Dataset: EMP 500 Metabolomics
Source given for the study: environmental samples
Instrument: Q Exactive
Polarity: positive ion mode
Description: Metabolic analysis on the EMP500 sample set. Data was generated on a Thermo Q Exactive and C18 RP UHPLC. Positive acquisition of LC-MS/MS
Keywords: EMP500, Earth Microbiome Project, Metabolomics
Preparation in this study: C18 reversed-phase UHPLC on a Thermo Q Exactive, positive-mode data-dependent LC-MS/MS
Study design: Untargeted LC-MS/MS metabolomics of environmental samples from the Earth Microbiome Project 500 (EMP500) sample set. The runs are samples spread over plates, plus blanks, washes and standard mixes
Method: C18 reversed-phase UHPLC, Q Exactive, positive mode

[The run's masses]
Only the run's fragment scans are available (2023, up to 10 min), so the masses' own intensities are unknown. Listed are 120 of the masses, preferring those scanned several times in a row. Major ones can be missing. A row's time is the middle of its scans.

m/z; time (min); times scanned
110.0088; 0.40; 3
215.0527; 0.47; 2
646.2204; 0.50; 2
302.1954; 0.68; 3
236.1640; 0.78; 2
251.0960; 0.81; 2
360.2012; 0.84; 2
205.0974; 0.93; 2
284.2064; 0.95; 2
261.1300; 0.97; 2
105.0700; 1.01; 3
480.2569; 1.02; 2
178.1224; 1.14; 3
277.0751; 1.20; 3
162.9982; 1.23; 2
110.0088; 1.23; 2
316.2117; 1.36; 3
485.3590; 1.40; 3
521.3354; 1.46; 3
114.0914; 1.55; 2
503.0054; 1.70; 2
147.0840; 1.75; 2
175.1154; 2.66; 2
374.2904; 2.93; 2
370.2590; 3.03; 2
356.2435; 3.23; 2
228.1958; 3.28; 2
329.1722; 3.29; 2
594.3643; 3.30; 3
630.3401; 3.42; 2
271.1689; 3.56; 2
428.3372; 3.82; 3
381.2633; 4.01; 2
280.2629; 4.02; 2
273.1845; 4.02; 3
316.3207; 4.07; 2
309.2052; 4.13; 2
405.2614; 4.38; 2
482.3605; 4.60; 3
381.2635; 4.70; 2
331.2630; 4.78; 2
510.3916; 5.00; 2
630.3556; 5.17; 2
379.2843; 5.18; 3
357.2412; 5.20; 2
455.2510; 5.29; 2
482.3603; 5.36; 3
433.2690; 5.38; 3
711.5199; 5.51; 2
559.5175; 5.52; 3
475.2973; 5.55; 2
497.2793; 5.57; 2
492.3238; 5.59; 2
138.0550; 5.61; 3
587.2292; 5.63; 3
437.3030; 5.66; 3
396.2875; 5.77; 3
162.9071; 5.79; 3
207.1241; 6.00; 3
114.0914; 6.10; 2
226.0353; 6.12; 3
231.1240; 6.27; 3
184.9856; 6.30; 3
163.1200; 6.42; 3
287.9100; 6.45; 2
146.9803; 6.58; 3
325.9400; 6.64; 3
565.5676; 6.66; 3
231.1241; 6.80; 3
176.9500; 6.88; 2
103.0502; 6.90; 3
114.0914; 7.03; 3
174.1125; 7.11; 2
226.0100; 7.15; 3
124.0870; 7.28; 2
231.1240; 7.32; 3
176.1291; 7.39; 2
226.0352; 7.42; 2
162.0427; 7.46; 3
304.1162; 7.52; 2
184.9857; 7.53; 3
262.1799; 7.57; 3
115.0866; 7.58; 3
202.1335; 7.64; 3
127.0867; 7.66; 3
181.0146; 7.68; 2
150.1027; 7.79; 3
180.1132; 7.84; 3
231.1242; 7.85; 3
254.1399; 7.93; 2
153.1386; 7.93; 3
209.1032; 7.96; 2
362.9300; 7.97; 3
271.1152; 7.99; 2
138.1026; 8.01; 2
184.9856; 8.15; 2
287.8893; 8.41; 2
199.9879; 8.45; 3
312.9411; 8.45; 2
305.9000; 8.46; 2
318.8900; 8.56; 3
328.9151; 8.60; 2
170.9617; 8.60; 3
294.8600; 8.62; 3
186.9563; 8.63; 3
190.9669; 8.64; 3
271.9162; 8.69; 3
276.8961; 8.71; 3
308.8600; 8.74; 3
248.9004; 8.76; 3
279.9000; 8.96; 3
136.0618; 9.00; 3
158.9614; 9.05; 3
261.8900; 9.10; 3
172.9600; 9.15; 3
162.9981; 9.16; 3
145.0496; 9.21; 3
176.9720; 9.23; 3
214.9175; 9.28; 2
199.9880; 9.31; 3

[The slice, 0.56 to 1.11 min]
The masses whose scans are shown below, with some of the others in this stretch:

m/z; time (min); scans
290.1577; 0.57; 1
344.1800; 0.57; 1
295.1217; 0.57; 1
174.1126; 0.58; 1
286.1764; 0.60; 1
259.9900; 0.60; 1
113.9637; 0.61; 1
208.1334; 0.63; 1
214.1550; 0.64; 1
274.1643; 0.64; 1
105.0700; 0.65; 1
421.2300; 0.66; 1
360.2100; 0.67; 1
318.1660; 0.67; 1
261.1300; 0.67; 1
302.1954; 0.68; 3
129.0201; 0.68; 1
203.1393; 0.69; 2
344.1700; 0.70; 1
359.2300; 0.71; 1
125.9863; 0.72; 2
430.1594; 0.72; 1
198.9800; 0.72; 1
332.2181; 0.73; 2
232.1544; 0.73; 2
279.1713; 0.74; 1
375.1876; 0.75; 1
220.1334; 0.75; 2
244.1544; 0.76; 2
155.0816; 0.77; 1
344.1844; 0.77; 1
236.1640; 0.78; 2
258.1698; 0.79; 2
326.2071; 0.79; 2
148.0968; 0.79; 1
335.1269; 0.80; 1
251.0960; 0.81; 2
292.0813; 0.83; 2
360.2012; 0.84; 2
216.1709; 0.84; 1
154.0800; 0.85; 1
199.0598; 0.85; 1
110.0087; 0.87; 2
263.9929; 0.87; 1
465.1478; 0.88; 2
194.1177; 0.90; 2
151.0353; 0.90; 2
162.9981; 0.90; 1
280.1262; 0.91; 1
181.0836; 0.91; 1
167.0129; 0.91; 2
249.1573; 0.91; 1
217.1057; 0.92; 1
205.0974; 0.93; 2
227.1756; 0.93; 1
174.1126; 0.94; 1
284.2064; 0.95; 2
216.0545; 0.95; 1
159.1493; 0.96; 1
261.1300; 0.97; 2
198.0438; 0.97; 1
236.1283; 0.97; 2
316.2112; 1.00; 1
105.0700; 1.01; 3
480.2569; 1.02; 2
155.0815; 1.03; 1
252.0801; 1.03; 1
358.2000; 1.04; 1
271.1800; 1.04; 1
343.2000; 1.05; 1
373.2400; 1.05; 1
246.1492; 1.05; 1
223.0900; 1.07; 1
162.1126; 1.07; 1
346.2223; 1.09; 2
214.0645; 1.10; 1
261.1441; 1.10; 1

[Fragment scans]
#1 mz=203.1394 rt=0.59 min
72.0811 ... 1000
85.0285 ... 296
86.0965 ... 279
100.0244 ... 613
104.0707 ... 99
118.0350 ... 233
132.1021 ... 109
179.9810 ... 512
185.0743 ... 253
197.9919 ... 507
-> Ion C9H19N2O3+, likely [M+H]+ of C9H18N2O3; structure open. Some main peaks are unassigned, so the spectrum may be mixed.

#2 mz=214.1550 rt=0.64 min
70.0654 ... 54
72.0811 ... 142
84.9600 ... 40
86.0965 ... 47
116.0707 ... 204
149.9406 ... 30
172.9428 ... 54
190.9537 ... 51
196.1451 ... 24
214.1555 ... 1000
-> Ion C10H20N3O2+, likely [M+H]+ of C10H19N3O2; structure open.
Peak formulas, by exact mass: 214.1555 = C10H20N3O2+ precursor; 196.1451 = C10H18N3O+ (loss of H2O); 116.0707 = C5H10NO2+ (loss of C5H10N2); 86.0965 = C5H12N+ (loss of C5H8N2O2); 72.0811 = C4H10N+ (loss of C6H10N2O2); 70.0654 = C4H8N+ (loss of C6H12N2O2)

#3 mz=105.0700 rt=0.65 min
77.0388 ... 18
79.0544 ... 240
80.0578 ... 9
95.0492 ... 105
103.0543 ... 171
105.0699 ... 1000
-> Composition C8H9+; not identified further.

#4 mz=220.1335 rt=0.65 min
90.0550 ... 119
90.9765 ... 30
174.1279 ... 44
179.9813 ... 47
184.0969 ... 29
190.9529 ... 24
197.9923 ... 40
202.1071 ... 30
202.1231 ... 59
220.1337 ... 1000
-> Best ion formula, uncertain: C13H18NO2+.
Peak formulas, by exact mass: 220.1337 = C13H18NO2+ precursor; 202.1231 = C13H16NO+ (loss of H2O); 174.1279 = C12H16N+ (loss of CH2O2); 90.0550 = C3H8NO2+ (loss of C10H10)
Candidates for C13H17NO2 [M+H]+, with the chance of each: 25% Pethidinic acid, CN1CCC(C(=O)O)(c2ccccc2)CC1; 75% other

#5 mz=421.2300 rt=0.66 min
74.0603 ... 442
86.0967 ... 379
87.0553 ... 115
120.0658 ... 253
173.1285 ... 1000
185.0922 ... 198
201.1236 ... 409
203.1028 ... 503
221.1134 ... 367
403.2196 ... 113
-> Ion C17H33N4O8+, likely [M+H]+ of C17H32N4O8; structure open. Class: Polypeptides.
Peak formulas, by exact mass: 403.2196 = C17H31N4O7+ (loss of H2O); 221.1134 = C8H17N2O5+; 203.1028 = C8H15N2O4+; 201.1236 = C9H17N2O3+; 185.0922 = C8H13N2O3+; 173.1285 = C8H17N2O2+; 120.0658 = C4H10NO3+; 87.0553 = C3H7N2O+; 86.0967 = C5H12N+; 74.0603 = C3H8NO+
Candidates for C17H32N4O8 [M+H]+, with the chance of each: 7% CC(C)CC(NC(=O)C(N)CO)C(=O)NC(C(=O)NC(C(=O)O)C(C)O)C(C)O (in silico); 5% CCC(C)C(NC(=O)C(N)CO)C(=O)NC(C(=O)NC(C(=O)O)C(C)O)C(C)O (in silico); 88% other

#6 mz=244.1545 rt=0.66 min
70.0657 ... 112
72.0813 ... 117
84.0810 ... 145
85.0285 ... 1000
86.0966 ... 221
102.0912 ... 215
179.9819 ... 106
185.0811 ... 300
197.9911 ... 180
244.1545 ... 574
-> acylcarnitine; CAR 5:1; C12H21NO4; [M+H]+.
Peak formulas, by exact mass: 244.1545 = C12H22NO4+ precursor; 185.0811 = C9H13O4+ (loss of C3H9N); 102.0912 = C5H12NO+ (loss of C7H10O3); 86.0966 = C5H12N+ (loss of C7H10O4); 85.0285 = C4H5O2+ (loss of C8H17NO2); 84.0810 = C5H10N+ (loss of C7H12O4); 72.0813 = C4H10N+ (loss of C8H12O4); 70.0657 = C4H8N+ (loss of C8H14O4)

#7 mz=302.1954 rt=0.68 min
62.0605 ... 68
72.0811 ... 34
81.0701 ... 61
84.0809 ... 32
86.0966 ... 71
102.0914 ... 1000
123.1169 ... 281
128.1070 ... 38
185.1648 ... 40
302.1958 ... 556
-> [M+H]+ of C15H27NO5; best candidate, uncertain: CC1(C)CC(OC(=O)CCC(=O)O)CC(C)(C)N1CCO.
Peak formulas, by exact mass: 302.1958 = C15H28NO5+ precursor; 123.1169 = C9H15+ (loss of C6H13NO5); 102.0914 = C5H12NO+; 86.0966 = C5H12N+; 81.0701 = C6H9+; 62.0605 = C2H8NO+
Candidates for C15H27NO5 [M+H]+, with the chance of each: 65% CC1(C)CC(OC(=O)CCC(=O)O)CC(C)(C)N1CCO; 5% CC1(C)CC(O)CC(C)(C)N1CCOC(=O)CCC(=O)O; 4% CCON1C(C)(C)CC(OC(=O)CCC(=O)O)CC1(C)C; 3% CC(O)N1C(C)(C)CC(OC(=O)CCC(=O)O)CC1(C)C; 23% other

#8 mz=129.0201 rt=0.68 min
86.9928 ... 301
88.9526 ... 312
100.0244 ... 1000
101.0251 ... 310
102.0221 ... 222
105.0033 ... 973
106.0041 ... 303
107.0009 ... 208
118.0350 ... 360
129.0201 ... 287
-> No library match. No confident formula.

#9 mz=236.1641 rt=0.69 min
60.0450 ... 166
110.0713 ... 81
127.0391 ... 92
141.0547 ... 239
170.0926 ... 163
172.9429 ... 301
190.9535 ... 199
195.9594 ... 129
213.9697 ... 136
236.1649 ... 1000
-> Best ion formula, uncertain: C14H22NO2+.

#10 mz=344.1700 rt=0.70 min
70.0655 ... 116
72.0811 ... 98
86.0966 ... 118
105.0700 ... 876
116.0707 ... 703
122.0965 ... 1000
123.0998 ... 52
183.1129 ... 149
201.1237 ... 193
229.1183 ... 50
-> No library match. No confident formula. By mass alone: 122.0965 C8H12N+, 116.0707 C5H10NO2+, 105.0700 C8H9+, 86.0966 C5H12N+, 72.0811 C4H10N+, 70.0655 C4H8N+.

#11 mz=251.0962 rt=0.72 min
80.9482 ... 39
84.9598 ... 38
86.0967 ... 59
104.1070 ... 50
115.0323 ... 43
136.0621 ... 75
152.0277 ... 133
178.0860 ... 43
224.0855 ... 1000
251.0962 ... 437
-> C11H15N4OS+ fits the precursor's mass; [M+H]+ of C11H14N4OS. Structure not assigned.
Peak formulas, by exact mass: 251.0962 = C11H15N4OS+ precursor; 224.0855 = C10H14N3OS+ (loss of HCN); 152.0277 = C6H6N3S+ (loss of C5H9NO); 115.0323 = C4H7N2S+ (loss of C7H8N2O); 86.0967 = C5H12N+ (loss of C6H3N3OS)

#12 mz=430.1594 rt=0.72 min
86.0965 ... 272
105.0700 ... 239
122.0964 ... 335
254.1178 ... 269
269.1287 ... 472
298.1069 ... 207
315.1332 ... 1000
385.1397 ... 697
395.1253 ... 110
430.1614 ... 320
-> Best ion formula, uncertain: C21H24N3O7+.
Peak formulas, by exact mass: 430.1614 = C21H24N3O7+ precursor; 395.1253 = C21H19N2O6+ (loss of H2O + NH3); 385.1397 = C20H21N2O6+ (loss of CH3NO); 315.1332 = C17H19N2O4+ (loss of C4H5NO3); 298.1069 = C17H16NO4+ (loss of C4H8N2O3); 269.1287 = C16H17N2O2+ (loss of C5H7NO5); 254.1178 = C16H16NO2+ (loss of C5H8N2O5); 122.0964 = C8H12N+; 105.0700 = C8H9+; 86.0965 = C5H12N+

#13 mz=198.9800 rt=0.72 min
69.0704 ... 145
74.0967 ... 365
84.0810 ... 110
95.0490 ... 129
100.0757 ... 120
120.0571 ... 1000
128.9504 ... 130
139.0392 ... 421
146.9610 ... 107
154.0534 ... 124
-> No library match. No confident formula.

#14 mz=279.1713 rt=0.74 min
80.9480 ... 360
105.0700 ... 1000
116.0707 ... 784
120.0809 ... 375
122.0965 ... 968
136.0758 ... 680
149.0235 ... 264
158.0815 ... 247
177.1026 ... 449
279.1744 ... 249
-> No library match. Formula candidates: C15H23N2O3+, score 0.09. By mass alone: 158.0815 C7H12NO3+, 136.0758 C8H10NO+, 122.0965 C8H12N+, 120.0809 C8H10N+, 116.0707 C5H10NO2+, 105.0700 C8H9+.

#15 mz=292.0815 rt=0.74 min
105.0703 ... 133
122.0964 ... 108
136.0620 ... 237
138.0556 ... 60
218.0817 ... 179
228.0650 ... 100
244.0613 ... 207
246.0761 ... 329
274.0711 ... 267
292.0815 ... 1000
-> Ion C14H14NO6+, likely [M+H]+ of C14H13NO6; structure open.
Peak formulas, by exact mass: 292.0815 = C14H14NO6+ precursor; 274.0711 = C14H12NO5+ (loss of H2O); 246.0761 = C13H12NO4+ (loss of CH2O2); 244.0613 = C13H10NO4+ (loss of CH4O2); 228.0650 = C13H10NO3+ (loss of CH2O2 + H2O); 218.0817 = C12H12NO3+ (loss of C2H2O3); 138.0556 = C7H8NO2+ (loss of C7H6O4); 105.0703 = C8H9+ (loss of C6H5NO6)
Candidates for C14H13NO6 [M+H]+, with the chance of each: 8% Lycoricidine, OC1=NC2C(=CC(O)C(O)C2O)c2cc3c(cc21)OCO3; 4% CCC1C(=O)OCc2c1c(C(=O)O)c1n(c2=O)CCC1=O; 88% other

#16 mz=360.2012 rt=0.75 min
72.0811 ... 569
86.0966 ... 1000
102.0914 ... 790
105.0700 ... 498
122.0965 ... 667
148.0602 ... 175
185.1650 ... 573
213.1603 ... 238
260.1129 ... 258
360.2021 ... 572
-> Ion C17H30NO7+, likely [M+H]+ of C17H29NO7; structure open. A better scan would help confirm this.
Peak formulas, by exact mass: 360.2021 = C17H30NO7+ precursor; 260.1129 = C11H18NO6+ (loss of C6H12O); 148.0602 = C5H10NO4+; 122.0965 = C8H12N+; 105.0700 = C8H9+; 102.0914 = C5H12NO+; 86.0966 = C5H12N+; 72.0811 = C4H10N+
Candidates for C17H29NO7 [M+H]+, with the chance of each: 11% CC1(C)CC(OC(=O)CC(CC(=O)O)C(=O)O)CC(C)(C)N1CCO (in silico); 89% other

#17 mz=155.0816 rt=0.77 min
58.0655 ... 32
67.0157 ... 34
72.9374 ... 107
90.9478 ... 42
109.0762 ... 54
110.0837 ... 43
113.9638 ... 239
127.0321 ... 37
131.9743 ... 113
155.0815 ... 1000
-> Reads as inorganic or metal-containing ion.

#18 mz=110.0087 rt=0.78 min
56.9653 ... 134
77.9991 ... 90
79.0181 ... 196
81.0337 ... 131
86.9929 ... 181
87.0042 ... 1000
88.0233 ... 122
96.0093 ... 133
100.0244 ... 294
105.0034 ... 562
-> Probably not a sample metabolite as such: magnesium adduct ion, MgC3H4NO2+.

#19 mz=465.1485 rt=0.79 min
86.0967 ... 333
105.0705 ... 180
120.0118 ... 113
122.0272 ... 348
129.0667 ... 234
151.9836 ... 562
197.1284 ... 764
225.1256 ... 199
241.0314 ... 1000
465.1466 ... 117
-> Best ion formula, uncertain: C17H29N4O7S2+.
Peak formulas, by exact mass: 465.1466 = C17H29N4O7S2+ precursor; 225.1256 = C14H15N3+•; 197.1284 = C10H17N2O2+; 129.0667 = C5H9N2O2+; 122.0272 = C3H8NO2S+; 120.0118 = C3H6NO2S+; 105.0705 = C8H9+; 86.0967 = C5H12N+

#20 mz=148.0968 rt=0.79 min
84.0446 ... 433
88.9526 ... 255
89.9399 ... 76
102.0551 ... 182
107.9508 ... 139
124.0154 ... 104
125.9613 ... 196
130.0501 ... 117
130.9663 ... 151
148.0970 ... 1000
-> Composition C6H14NO3+; not identified further.

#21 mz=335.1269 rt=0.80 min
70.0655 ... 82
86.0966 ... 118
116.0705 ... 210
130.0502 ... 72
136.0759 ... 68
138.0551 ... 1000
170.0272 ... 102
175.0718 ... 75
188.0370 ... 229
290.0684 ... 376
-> Best ion formula, uncertain: C13H23N2O6S+. A better scan would help confirm this.
Peak formulas, by exact mass: 290.0684 = C11H16NO6S+ (loss of C2H7N); 188.0370 = C7H10NO3S+ (loss of C6H13NO3); 175.0718 = C6H11N2O4+ (loss of C7H12O2S); 170.0272 = C7H8NO2S+ (loss of C6H15NO4); 138.0551 = C7H8NO2+ (loss of C6H15NO4S); 136.0759 = C8H10NO+ (loss of C5H13NO5S); 130.0502 = C5H8NO3+; 116.0705 = C5H10NO2+; 86.0966 = C5H12N+; 70.0655 = C4H8N+

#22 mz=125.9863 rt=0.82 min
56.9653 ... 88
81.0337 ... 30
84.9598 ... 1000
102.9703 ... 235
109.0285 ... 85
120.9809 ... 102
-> Probably not a sample metabolite as such: calcium adduct ion, CaC3H4NO2+.

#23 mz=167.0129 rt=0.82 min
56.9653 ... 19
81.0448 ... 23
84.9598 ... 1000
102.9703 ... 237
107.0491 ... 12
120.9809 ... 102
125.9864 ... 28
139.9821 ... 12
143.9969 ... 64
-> Reads as inorganic or metal-containing ion.

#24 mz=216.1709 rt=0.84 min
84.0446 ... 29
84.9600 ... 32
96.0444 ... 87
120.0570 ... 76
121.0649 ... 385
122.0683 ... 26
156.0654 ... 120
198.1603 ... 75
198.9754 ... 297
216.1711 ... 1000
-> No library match. No confident formula. Precursor loses H2O to 198.1603. By mass alone: 84.0446 C4H6NO+.

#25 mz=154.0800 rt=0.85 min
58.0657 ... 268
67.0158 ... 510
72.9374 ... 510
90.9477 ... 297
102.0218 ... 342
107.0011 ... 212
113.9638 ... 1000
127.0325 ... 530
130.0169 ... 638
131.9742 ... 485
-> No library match. No confident formula.

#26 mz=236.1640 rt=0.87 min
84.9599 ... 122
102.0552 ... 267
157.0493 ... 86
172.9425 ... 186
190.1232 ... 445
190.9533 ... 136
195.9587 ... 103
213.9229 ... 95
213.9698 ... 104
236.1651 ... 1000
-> Best ion formula, uncertain: C14H22NO2+.

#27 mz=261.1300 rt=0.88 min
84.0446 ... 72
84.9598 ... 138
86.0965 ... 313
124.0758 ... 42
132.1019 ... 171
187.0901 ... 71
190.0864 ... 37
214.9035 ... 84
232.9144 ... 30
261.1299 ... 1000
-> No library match. No confident formula.

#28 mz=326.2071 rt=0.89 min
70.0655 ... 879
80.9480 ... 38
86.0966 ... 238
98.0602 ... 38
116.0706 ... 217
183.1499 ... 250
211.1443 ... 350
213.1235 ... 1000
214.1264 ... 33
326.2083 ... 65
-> [M+H]+ of C16H27N3O4; a weak lead is Ile-Pro-Pro, CCC(C)C(N)C(=O)N1CCCC1C(=O)N1CCCC1C(=O)O or something close to it. Class: Polypeptides.
Peak formulas, by exact mass: 326.2083 = C16H28N3O4+ precursor; 213.1235 = C10H17N2O3+ (loss of C6H11NO); 211.1443 = C11H19N2O2+ (loss of C5H9NO2); 183.1499 = C10H19N2O+ (loss of C6H9NO3); 116.0706 = C5H10NO2+; 86.0966 = C5H12N+; 70.0655 = C4H8N+

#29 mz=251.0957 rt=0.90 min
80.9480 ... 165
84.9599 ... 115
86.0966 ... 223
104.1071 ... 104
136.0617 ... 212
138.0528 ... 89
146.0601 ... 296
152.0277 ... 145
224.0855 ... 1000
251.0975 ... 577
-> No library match. Formula candidates: C11H15N4OS+, score 0.24. Precursor loses HCN to 224.0855. By mass alone: 86.0966 C5H12N+.

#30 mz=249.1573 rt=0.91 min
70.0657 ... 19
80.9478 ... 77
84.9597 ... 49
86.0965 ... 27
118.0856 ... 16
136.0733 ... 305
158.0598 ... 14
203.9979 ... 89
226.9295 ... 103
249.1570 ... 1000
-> Best ion formula, uncertain: C12H22N2NaO2+.

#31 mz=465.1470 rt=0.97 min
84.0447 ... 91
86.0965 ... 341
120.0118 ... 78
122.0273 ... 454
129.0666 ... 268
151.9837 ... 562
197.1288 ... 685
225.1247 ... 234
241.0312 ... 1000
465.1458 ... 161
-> Best ion formula, uncertain: C17H29N4O7S2+.
Peak formulas, by exact mass: 465.1458 = C17H29N4O7S2+ precursor; 225.1247 = C11H17N2O3+; 197.1288 = C10H17N2O2+; 129.0666 = C5H9N2O2+; 122.0273 = C3H8NO2S+; 120.0118 = C3H6NO2S+; 86.0965 = C5H12N+; 84.0447 = C4H6NO+

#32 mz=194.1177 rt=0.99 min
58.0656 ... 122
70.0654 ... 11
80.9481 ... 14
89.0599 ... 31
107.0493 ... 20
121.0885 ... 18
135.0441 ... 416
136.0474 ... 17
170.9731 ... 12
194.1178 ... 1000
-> Ion C11H16NO2+, likely [M]+ of C11H16NO2; structure open.
Peak formulas, by exact mass: 194.1178 = C11H16NO2+ precursor; 135.0441 = C8H7O2+ (loss of C3H9N); 107.0493 = C7H7O+ (loss of C4H9NO); 58.0656 = C3H8N+ (loss of C8H8O2)
Candidates for C11H16NO2 [M]+, with the chance of each: 57% (4-carboxyphenyl)methyl-trimethylazanium, C[N+](C)(C)Cc1ccc(C(=O)O)cc1; 6% (3-carboxyphenyl)methyl-trimethylazanium, C[N+](C)(C)Cc1cccc(C(=O)O)c1; 37% other

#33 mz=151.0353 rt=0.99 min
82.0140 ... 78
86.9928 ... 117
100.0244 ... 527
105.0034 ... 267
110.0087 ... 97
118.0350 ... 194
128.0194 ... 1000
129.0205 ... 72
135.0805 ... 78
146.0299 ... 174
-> Probably not a sample metabolite as such: magnesium adduct ion, MgC5H7N2O2+.

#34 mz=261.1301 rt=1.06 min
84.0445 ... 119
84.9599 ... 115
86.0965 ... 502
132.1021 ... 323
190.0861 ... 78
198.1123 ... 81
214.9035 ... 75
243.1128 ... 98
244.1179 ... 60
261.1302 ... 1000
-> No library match. No confident formula.

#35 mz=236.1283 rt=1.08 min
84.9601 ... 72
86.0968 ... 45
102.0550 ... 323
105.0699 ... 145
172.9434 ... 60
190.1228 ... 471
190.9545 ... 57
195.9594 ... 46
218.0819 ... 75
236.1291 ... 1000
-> Ion C13H18NO3+, likely [M+H]+ of C13H17NO3; structure open.
Peak formulas, by exact mass: 236.1291 = C13H18NO3+ precursor; 190.1228 = C12H16NO+ (loss of CH2O2); 105.0699 = C8H9+ (loss of C5H9NO3); 102.0550 = C4H8NO2+ (loss of C9H10O); 86.0968 = C5H12N+ (loss of C8H6O3)

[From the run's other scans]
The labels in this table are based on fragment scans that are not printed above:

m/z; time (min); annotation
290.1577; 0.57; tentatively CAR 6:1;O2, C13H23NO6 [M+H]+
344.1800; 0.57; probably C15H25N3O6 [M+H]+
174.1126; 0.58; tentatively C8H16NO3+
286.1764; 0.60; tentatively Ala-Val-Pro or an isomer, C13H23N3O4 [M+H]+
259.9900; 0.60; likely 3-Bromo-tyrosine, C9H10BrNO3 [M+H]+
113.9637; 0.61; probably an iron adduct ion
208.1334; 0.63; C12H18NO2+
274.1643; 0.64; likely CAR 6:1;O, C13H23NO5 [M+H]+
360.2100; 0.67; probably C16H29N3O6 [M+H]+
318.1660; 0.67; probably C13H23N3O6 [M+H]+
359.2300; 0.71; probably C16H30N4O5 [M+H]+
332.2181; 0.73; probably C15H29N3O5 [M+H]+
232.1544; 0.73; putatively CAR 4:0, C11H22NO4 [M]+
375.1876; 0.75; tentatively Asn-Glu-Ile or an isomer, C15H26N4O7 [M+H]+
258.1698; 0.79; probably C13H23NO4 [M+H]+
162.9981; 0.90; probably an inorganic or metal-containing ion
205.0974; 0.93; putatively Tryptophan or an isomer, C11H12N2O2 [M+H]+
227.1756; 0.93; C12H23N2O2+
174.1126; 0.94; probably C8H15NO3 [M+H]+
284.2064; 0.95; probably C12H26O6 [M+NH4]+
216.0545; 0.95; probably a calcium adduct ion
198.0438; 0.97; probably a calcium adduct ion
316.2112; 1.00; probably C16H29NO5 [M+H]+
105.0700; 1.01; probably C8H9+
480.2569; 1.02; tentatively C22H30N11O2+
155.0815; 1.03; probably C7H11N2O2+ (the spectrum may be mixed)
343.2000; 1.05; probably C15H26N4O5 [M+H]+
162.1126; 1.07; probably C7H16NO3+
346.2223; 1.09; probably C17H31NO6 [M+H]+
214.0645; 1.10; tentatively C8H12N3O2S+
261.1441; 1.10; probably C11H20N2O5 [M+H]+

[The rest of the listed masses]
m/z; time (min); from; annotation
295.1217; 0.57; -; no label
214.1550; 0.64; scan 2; probably C10H19N3O2 [M+H]+
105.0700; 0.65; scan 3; probably C8H9+
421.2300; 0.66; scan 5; probably C17H32N4O8 [M+H]+
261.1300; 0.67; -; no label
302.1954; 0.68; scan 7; tentatively CC1(C)CC(OC(=O)CCC(=O)O)CC(C)(C)N1CCO, C15H27NO5 [M+H]+, usually a lab contaminant
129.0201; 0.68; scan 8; no label
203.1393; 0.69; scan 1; probably C9H18N2O3 [M+H]+ (the spectrum may be mixed)
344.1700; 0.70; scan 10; no label
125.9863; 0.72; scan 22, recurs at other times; probably a calcium adduct ion (perhaps background, or a peak's tail)
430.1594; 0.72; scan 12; tentatively C21H24N3O7+
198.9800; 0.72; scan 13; no label
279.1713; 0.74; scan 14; no label
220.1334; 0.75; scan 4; tentatively C13H18NO2+
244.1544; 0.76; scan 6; CAR 5:1, C12H21NO4 [M+H]+
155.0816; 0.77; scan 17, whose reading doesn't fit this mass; no label
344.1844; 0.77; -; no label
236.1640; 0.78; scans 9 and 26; tentatively C14H22NO2+
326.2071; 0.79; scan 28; tentatively Ile-Pro-Pro or an isomer, C16H27N3O4 [M+H]+
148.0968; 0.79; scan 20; probably C6H14NO3+
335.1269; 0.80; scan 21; tentatively C13H23N2O6S+
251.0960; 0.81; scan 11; probably C11H14N4OS [M+H]+
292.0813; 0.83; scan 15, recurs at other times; probably C14H13NO6 [M+H]+ (perhaps background, or a peak's tail)
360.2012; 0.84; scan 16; probably C17H29NO7 [M+H]+
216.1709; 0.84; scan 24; no label
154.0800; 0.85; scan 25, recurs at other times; no label (perhaps background, or a peak's tail)
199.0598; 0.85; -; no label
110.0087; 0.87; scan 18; probably a magnesium adduct ion
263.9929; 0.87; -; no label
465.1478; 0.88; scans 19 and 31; tentatively C17H29N4O7S2+
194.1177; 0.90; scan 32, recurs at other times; probably C11H16NO2 [M]+ (perhaps background, or a peak's tail)
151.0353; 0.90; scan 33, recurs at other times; probably a magnesium adduct ion (perhaps background, or a peak's tail)
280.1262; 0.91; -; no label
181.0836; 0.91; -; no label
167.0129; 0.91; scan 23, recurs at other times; probably an inorganic or metal-containing ion (perhaps background, or a peak's tail)
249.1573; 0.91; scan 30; tentatively C12H22N2NaO2+
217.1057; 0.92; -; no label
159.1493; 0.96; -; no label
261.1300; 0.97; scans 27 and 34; no label
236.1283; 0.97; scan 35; probably C13H17NO3 [M+H]+
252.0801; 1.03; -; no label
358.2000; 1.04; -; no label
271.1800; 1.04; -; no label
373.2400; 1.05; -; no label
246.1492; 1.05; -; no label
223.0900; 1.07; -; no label